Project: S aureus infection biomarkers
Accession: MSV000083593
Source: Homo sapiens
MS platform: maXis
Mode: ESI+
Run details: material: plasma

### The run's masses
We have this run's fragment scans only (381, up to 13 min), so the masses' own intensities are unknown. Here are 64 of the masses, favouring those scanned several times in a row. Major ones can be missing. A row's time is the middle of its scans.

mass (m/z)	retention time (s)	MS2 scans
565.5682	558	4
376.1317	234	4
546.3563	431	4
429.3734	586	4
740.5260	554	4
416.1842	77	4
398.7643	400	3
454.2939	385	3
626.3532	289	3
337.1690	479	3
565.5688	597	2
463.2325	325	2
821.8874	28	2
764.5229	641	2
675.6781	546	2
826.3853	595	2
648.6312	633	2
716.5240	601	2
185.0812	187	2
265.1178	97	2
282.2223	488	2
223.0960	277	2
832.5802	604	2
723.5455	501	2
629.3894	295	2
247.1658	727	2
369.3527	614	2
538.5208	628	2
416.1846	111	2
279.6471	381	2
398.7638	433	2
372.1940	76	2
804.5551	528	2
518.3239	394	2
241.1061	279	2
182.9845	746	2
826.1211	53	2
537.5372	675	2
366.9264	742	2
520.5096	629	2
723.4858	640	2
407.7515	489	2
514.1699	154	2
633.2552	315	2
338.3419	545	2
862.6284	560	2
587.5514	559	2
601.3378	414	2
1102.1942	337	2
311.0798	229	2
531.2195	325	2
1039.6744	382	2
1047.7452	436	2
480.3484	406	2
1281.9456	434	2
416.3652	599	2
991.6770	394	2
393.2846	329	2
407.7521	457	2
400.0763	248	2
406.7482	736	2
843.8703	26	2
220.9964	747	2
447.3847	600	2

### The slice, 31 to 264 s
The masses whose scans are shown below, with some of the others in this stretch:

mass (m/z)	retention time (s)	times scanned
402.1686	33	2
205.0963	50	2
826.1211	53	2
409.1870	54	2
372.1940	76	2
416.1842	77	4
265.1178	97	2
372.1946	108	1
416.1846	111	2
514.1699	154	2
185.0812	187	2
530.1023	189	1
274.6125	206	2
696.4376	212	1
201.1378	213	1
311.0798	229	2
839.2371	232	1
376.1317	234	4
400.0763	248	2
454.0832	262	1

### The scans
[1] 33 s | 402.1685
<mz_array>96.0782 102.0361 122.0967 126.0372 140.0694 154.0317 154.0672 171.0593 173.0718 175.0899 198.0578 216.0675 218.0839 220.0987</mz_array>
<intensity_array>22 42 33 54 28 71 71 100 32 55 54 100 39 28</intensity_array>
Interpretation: By mass alone: 122.0967 C8H12N+. Formula candidates: C17H28N3O6S+ 0.09.

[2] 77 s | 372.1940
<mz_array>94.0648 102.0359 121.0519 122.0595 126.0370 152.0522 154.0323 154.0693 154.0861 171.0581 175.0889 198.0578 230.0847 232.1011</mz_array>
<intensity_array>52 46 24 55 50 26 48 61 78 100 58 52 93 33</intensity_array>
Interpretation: Formula candidates: C17H30N3O4S+ 0.11.

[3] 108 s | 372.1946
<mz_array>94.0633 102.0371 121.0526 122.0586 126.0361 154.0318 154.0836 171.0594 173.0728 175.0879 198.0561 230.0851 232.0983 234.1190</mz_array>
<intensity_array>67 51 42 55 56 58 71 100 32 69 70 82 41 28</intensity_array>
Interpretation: Formula candidates: C17H30N3O4S+ 0.11.

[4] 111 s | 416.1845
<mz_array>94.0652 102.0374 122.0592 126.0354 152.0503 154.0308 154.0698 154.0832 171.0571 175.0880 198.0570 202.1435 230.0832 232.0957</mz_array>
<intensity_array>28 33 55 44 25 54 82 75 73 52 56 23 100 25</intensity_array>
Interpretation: Peaks explained: 230.0832 C10H16NO3S+, 154.0832 C3H12N3O4+. Ion formula probably C18H30N3O6S+. Estimated probability 0.55.
Structure candidates for C18H29N3O6S [M+H]+, most likely first:
- 7% COC(=O)C(C(C)O)C1NC(C(=O)O)=C(SC2CNC(C(=O)N(C)C)C2)C1C (in silico)
- 3% CC(O)C(C(=O)O)C1C(C)C(SC2CNC(C(=O)N(C)C)C2)=C(C(=O)O)N1C (in silico)
- 3% COC(C)C(C(=O)O)C1N=C(C(=O)O)C(SC2CNC(C(=O)N(C)C)C2)C1C (in silico)
- 87% other

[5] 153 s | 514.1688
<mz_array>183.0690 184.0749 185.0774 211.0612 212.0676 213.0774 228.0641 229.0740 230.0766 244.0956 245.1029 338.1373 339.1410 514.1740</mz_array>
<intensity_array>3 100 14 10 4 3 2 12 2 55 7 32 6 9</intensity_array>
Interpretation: Precursor loses C6H8O6 to 338.1373. Formula candidates: C24H29NNaO10+ 0.15.

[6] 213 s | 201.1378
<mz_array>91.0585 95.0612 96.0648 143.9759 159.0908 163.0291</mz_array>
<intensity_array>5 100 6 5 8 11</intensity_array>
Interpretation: Fragments: 159.0908 C10H11N2+, 95.0612 C5H7N2+. Tentatively Medetomidine, Cc1cccc(C(C)c2c[nH]cn2)c1C (C13H16N2, [M+H]+). Estimated probability 0.55. Likely class: Benzene and substituted derivatives.
Structure candidates for C13H16N2 [M+H]+, most likely first:
- 55% Medetomidine, Cc1cccc(C(C)c2c[nH]cn2)c1C
- 45% other

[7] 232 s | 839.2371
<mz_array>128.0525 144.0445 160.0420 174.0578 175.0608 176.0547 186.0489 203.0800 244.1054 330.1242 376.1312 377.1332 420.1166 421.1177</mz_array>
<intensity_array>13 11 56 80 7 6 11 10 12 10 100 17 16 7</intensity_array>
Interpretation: Tentatively Cc1onc(-c2ccccc2)c1C(=O)NC(C(=O)O)C1NC(C(=O)O)C(C)(C)S1 (C19H21N3O6S, [2M+H]+). Another ion of the same compound would help confirm this. Estimated probability 0.67.

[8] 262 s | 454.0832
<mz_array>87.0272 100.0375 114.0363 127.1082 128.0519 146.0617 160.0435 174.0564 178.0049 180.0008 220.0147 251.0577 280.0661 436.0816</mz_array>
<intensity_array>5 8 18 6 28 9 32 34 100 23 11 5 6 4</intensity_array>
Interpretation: Assigned ions: 160.0435 C6H10NO2S+, 128.0519 C6H10NS+. Tentatively Cc1onc(-c2ccccc2Cl)c1C(=O)NC(C(=O)O)C1NC(C(=O)O)C(C)(C)S1 (C19H20ClN3O6S, [M+H]+). Estimated probability 0.61. Likely class: Carboxylic acids and derivatives.
Structure candidates for C19H20ClN3O6S [M+H]+, most likely first:
- 61% Cc1onc(-c2ccccc2Cl)c1C(=O)NC(C(=O)O)C1NC(C(=O)O)C(C)(C)S1
- 39% other

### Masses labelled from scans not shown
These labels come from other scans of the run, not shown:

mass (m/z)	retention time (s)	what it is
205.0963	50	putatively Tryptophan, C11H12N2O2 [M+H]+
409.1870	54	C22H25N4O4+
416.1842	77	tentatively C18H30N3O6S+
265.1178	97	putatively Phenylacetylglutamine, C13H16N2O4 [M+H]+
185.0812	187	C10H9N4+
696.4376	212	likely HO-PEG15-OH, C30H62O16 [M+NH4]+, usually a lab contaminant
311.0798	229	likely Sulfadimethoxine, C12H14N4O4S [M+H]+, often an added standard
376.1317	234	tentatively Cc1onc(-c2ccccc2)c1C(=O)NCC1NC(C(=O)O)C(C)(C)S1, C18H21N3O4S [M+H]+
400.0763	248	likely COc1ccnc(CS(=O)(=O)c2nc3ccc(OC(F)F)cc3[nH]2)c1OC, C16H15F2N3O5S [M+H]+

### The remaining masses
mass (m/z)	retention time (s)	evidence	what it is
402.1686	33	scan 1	not assigned
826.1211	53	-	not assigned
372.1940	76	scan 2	not assigned
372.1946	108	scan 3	not assigned
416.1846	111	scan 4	tentatively C18H30N3O6S+
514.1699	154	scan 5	not assigned
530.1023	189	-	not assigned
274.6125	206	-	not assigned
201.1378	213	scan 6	tentatively Medetomidine, C13H16N2 [M+H]+
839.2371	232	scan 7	tentatively Cc1onc(-c2ccccc2)c1C(=O)NC(C(=O)O)C1NC(C(=O)O)C(C)(C)S1, C19H21N3O6S [2M+H]+
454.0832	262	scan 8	tentatively Cc1onc(-c2ccccc2Cl)c1C(=O)NC(C(=O)O)C1NC(C(=O)O)C(C)(C)S1, C19H20ClN3O6S [M+H]+